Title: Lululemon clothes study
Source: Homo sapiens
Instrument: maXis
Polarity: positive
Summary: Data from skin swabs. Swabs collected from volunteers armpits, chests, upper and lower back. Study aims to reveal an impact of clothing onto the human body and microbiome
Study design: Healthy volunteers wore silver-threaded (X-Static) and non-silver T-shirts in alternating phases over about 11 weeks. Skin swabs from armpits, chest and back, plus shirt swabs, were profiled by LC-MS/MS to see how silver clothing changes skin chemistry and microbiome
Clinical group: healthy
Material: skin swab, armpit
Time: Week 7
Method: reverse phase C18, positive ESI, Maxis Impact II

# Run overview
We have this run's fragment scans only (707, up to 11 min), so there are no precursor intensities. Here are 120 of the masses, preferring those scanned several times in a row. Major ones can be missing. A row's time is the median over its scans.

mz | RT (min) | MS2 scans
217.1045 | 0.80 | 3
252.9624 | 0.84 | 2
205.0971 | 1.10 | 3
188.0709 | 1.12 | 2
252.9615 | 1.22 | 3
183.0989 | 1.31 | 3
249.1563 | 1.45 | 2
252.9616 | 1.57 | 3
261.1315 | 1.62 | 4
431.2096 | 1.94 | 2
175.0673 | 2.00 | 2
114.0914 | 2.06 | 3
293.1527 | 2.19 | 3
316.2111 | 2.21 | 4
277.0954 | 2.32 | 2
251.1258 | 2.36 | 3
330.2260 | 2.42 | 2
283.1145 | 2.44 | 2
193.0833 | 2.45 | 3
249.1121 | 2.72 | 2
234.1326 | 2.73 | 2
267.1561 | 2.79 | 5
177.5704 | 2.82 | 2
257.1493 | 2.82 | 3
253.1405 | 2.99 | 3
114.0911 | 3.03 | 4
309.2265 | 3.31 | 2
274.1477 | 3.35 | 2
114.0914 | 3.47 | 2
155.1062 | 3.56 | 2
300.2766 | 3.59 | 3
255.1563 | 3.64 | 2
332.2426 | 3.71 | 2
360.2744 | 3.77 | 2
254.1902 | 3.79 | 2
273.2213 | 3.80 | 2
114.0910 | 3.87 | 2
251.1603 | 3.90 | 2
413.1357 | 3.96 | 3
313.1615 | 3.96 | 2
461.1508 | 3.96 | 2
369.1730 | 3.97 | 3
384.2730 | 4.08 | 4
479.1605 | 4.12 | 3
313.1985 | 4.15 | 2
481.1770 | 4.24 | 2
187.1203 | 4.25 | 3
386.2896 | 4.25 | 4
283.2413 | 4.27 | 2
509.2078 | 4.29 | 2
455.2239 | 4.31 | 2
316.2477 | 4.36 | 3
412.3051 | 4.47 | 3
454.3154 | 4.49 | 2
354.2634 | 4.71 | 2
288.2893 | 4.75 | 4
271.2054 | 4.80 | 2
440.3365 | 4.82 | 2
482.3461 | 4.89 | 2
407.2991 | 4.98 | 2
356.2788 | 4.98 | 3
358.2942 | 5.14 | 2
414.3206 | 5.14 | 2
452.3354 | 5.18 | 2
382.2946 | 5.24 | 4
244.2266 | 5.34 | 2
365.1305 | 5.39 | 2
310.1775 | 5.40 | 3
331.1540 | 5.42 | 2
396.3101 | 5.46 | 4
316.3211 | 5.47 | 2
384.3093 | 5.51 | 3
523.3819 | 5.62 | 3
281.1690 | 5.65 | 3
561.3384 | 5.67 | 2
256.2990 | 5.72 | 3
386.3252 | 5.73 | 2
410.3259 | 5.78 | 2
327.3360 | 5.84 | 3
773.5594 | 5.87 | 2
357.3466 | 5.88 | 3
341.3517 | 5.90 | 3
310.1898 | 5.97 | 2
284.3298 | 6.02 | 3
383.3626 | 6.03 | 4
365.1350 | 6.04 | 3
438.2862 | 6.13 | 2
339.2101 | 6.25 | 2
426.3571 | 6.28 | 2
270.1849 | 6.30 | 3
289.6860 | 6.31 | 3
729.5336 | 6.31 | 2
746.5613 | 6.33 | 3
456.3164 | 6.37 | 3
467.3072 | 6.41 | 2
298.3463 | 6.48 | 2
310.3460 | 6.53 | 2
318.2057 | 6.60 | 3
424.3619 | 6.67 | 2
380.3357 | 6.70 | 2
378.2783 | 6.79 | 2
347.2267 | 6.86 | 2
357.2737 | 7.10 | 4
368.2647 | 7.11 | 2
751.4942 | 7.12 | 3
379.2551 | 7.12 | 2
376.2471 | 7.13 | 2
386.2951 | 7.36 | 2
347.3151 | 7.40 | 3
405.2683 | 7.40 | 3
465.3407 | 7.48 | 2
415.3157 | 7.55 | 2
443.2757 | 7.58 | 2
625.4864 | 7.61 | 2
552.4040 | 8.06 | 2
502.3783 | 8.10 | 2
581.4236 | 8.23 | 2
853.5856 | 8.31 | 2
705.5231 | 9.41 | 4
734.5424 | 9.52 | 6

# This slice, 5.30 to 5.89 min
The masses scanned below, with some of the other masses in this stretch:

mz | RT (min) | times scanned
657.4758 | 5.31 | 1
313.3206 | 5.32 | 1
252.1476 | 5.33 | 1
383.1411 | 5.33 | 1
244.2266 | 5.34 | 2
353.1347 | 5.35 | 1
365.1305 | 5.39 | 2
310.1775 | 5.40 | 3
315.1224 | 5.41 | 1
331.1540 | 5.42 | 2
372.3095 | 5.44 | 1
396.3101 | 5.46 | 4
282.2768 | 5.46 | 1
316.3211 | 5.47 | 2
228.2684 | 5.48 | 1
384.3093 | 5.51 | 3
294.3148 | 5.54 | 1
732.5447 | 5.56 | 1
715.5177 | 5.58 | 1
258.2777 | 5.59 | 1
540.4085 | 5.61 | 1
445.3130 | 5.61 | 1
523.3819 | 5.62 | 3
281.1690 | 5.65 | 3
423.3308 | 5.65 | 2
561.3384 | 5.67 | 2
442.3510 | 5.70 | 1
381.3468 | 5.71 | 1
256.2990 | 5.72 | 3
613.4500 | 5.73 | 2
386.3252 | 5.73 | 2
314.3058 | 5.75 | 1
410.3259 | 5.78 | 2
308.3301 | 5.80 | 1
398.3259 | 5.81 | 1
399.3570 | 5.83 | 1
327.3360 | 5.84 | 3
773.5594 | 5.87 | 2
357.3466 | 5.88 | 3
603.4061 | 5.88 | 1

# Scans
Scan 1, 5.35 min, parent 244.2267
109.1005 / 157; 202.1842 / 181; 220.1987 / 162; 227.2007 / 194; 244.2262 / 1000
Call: The ion is C14H30NO2+. Confidence 0.94.
Assigned peaks:
- 109.1005 = C8H13+
- 227.2007 = C14H27O2+ loss of NH3
- 244.2262 = C14H30NO2+ precursor

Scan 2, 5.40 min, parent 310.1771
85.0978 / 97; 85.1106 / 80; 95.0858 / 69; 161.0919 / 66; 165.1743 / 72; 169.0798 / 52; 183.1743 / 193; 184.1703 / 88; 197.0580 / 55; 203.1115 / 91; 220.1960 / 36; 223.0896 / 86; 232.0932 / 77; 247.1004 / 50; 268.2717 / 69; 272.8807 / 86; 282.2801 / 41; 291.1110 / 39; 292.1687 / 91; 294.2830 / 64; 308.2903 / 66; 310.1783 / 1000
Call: Tentative composition C18H25NNaO2+. This ion alone may not settle the call.

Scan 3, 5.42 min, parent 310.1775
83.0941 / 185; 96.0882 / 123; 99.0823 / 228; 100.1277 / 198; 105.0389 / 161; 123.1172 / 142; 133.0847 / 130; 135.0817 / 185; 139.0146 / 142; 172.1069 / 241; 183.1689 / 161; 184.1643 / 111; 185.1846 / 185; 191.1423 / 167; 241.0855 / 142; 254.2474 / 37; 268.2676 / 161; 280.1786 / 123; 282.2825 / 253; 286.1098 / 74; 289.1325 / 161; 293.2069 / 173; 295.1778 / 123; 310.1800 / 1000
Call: Tentative composition C18H25NNaO2+. This ion alone may not settle the call.

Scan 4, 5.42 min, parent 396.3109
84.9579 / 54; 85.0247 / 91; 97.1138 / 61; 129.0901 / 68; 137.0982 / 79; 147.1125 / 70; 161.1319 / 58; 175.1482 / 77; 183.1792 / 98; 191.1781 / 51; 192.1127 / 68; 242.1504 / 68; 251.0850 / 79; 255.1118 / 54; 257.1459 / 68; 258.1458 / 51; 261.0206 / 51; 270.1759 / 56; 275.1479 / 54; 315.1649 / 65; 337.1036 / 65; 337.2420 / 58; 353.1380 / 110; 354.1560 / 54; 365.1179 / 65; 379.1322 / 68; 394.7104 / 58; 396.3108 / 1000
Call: Tentative composition C23H42NO4+. This scan alone may not settle the call.

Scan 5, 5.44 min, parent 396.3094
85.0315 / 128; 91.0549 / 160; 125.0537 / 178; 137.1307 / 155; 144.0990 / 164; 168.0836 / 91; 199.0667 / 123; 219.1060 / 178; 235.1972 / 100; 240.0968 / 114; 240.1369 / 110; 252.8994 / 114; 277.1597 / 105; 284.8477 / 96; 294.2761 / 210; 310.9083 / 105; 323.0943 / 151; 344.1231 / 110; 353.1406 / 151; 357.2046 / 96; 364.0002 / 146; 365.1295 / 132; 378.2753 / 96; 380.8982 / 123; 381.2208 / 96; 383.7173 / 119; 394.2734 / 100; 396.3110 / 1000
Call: Tentative composition C23H42NO4+. Much of the strong signal is not assigned to this ion.

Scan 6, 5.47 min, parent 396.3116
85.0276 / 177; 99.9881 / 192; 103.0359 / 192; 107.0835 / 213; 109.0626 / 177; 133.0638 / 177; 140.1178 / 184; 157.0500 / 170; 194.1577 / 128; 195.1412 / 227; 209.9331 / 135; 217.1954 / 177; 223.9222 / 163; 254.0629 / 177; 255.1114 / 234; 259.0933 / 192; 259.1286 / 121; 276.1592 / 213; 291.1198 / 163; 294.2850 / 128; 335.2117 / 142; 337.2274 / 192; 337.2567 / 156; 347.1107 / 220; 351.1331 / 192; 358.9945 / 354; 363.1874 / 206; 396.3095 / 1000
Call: Tentative composition C23H42NO4+. This scan alone may not settle the call. Much of the strong signal is not assigned to this ion.

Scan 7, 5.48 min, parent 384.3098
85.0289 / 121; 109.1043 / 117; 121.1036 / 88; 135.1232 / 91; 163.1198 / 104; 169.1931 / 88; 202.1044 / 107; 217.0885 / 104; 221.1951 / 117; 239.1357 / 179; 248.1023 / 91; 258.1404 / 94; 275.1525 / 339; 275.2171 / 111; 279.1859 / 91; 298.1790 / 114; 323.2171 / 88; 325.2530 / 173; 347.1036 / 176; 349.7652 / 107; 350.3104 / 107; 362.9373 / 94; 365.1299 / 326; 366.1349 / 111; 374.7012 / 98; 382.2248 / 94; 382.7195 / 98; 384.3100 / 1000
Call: Tentative composition C22H42NO4+. This scan alone may not settle the call. Much of the strong signal is not assigned to this ion.

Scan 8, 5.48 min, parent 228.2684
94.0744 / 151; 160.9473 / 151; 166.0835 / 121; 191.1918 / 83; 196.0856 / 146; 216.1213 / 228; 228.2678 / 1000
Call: Tentative composition C15H34N+.

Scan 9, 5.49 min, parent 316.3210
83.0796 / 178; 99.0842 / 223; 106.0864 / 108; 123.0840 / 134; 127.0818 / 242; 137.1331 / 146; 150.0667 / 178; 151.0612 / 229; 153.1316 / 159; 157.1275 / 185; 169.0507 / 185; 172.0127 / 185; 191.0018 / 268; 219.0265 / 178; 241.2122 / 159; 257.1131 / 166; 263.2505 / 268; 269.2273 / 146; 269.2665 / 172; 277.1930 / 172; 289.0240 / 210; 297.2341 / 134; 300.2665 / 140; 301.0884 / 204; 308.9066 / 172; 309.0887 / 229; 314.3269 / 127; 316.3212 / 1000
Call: Tentative composition C19H42NO2+. This scan alone may not settle the call. Much of the strong signal is not assigned to this ion.

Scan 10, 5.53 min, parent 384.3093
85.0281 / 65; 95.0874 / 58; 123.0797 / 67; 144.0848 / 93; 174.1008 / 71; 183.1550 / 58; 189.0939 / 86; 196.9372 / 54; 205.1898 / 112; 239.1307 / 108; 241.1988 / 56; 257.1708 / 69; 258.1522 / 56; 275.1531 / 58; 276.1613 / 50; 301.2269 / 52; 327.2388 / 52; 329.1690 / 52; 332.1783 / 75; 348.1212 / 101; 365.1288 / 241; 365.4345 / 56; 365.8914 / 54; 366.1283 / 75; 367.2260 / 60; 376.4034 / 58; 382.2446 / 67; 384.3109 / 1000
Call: Tentative composition C22H42NO4+. This scan alone may not settle the call.

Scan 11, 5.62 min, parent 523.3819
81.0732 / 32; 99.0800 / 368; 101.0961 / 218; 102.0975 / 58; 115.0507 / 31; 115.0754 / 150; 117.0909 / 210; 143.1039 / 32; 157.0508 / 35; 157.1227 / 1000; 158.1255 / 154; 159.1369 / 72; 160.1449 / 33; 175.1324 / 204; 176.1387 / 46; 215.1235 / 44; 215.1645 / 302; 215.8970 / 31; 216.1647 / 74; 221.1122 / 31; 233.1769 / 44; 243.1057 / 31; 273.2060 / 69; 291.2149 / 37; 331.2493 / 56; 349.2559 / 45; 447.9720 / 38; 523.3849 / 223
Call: Likely formula C27H54O9 ([M+H]+, ion C27H55O9+). Confidence 0.94. Class: Organooxygen compounds.
Assigned peaks:
- 99.0800 = C6H11O+
- 101.0961 = C6H13O+
- 115.0754 = C6H11O2+
- 117.0909 = C6H13O2+
- 157.1227 = C9H17O2+
- 159.1369 = C9H19O2+
- 175.1324 = C9H19O3+
- 215.1645 = C12H23O3+
- 233.1769 = C12H25O4+
- 273.2060 = C15H29O4+
- 331.2493 = C18H35O5+
- 349.2559 = C18H37O6+
- 523.3849 = C27H55O9+ precursor
Ranked candidates for C27H54O9 [M+H]+:
- 14% C=CCOCC(C)OCC(C)OCC(C)OCC(C)OCC(C)OCC(C)OCC(C)OCC(C)O (in silico)
- 4% C=CCOC(C)COC(C)COC(C)COC(C)COC(C)COC(C)COC(C)COC(C)CO (in silico)
- 82% not listed

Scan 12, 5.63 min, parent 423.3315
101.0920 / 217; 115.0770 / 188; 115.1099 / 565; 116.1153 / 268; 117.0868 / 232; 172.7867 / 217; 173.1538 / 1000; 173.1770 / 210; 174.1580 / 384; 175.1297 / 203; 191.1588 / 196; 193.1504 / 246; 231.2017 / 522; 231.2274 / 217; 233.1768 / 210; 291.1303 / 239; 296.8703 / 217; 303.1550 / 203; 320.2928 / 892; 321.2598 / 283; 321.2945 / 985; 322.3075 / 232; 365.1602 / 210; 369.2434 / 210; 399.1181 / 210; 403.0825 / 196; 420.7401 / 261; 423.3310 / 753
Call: Tentative composition C22H47O7+. Much of the strong signal is not assigned to this ion.

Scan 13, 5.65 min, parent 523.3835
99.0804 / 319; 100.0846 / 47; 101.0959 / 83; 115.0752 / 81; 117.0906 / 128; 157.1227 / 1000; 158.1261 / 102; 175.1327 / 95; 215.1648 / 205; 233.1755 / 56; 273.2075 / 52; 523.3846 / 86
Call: The ion is C27H55O9+. Confidence 1.00. Class: Organooxygen compounds.
Assigned peaks:
- 99.0804 = C6H11O+
- 101.0959 = C6H13O+
- 115.0752 = C6H11O2+
- 117.0906 = C6H13O2+
- 157.1227 = C9H17O2+
- 175.1327 = C9H19O3+
- 215.1648 = C12H23O3+
- 233.1755 = C12H25O4+
- 273.2075 = C15H29O4+
- 523.3846 = C27H55O9+ precursor

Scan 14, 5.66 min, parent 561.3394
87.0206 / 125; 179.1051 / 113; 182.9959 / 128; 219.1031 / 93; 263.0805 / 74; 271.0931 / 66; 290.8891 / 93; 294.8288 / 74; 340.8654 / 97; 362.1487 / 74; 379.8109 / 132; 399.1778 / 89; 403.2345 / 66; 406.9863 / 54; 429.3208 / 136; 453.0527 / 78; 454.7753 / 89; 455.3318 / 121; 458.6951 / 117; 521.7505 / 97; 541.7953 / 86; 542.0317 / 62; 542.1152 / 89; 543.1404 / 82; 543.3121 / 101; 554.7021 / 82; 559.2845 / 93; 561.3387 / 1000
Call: Appears at about the same time as scan 11, and the two masses fit one molecule, C27H54O9, as [M+H]+ there and [M+K]+ here. So this ion is probably C27H54KO9+.

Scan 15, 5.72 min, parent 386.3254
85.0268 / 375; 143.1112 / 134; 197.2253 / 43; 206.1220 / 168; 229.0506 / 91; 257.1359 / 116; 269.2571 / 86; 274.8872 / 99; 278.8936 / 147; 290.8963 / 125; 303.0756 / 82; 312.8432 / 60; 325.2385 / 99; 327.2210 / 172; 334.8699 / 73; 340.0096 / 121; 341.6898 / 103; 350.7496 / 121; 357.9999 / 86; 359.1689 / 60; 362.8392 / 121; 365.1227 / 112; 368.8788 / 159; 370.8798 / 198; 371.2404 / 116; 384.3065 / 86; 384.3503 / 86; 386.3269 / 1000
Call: Tentative composition C22H44NO4+. This scan alone may not settle the call. Much of the strong signal is not assigned to this ion.

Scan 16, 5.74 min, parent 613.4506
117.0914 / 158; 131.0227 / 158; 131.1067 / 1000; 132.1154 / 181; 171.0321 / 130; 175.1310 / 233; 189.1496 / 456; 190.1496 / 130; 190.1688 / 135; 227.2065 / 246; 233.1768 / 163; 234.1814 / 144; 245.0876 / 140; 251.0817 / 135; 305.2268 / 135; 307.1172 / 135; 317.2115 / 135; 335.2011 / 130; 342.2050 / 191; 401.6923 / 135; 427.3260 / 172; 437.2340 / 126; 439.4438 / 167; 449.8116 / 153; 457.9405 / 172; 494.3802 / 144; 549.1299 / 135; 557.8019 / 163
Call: Tentative composition C31H65O11+. This scan alone may not settle the call.

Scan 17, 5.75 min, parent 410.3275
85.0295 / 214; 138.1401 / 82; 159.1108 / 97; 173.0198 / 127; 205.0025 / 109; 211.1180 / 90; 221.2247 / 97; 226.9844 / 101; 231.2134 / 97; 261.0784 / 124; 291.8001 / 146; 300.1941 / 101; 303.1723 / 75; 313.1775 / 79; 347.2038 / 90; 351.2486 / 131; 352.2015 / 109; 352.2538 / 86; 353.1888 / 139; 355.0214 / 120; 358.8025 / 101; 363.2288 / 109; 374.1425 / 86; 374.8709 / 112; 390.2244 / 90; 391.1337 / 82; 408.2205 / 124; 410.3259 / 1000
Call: Tentative composition C24H44NO4+. This scan alone may not settle the call. Much of the strong signal is not assigned to this ion.

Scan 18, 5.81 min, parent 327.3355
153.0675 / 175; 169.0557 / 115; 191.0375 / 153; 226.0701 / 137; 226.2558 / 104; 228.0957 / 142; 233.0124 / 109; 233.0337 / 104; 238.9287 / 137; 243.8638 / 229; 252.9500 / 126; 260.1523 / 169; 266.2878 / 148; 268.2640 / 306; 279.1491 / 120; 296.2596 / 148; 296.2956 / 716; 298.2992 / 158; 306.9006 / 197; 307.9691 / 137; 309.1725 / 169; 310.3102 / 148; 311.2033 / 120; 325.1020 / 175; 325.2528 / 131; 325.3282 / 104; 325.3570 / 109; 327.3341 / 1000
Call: Neutral losses: NH3 to 310.3102, CH5N to 296.2956, C3H9N to 268.2640.

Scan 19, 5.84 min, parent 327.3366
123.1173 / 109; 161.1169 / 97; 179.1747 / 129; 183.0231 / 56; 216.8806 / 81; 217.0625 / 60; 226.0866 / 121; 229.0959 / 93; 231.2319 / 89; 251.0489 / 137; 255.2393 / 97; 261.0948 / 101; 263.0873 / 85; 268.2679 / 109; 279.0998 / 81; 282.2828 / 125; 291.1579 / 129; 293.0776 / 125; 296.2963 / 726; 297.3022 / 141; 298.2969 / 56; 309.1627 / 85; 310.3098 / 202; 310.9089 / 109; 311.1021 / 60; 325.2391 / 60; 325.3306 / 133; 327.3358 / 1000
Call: Tentative composition C20H43N2O+.

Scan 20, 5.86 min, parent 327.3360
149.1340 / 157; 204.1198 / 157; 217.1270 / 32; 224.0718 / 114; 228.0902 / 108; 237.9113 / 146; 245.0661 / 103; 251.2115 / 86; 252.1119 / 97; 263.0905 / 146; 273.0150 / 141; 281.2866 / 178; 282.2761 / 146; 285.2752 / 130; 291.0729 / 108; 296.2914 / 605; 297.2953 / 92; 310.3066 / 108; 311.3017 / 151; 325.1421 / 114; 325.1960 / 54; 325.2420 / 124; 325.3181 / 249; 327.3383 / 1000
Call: Candidate ion formulas, none certain: C20H43N2O+ 0.42. Neutral losses: C2H7N to 282.2761.

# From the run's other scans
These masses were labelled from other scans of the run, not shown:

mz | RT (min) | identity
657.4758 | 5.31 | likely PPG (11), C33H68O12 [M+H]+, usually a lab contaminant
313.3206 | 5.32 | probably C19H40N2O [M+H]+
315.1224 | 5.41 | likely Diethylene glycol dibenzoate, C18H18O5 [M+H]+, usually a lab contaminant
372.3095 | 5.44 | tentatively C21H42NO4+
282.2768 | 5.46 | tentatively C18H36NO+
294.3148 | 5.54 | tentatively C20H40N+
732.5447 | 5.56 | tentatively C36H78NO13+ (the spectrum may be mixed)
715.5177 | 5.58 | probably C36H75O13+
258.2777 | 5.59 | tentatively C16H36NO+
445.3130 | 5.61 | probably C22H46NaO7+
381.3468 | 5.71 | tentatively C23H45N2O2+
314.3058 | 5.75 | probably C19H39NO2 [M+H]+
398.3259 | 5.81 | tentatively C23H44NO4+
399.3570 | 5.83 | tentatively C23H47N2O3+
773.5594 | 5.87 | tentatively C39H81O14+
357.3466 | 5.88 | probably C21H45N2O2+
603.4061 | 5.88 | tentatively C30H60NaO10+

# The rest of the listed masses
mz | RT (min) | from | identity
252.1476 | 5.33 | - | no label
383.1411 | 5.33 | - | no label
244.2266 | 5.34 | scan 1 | C14H30NO2+
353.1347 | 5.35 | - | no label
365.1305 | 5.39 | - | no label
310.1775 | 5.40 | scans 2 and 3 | tentatively C18H25NNaO2+
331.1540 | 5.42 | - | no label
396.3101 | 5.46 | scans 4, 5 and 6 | tentatively C23H42NO4+
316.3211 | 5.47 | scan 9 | tentatively C19H42NO2+ (the spectrum may be mixed)
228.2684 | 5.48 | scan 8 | tentatively C15H34N+
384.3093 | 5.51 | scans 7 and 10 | tentatively C22H42NO4+ (the spectrum may be mixed)
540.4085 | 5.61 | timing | probably [M+NH4]+ of the molecule that gives 523.3819 (C27H54O9)
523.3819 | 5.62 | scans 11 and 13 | probably C27H54O9 [M+H]+
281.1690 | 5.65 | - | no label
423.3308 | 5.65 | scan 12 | tentatively C22H47O7+ (the spectrum may be mixed)
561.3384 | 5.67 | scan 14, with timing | probably [M+K]+ of the molecule that gives 523.3819 (C27H54O9)
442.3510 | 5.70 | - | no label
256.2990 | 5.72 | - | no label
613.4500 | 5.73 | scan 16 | tentatively C31H65O11+
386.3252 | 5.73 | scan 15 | tentatively C22H44NO4+ (the spectrum may be mixed)
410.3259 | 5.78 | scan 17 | tentatively C24H44NO4+ (the spectrum may be mixed)
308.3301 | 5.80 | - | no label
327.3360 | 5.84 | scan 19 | tentatively C20H43N2O+

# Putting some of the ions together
- At 5.62 min, 3 masses probably come from one molecule, C27H54O9: 523.3819 [M+H]+, 540.4085 [M+NH4]+ and 561.3384 [M+K]+.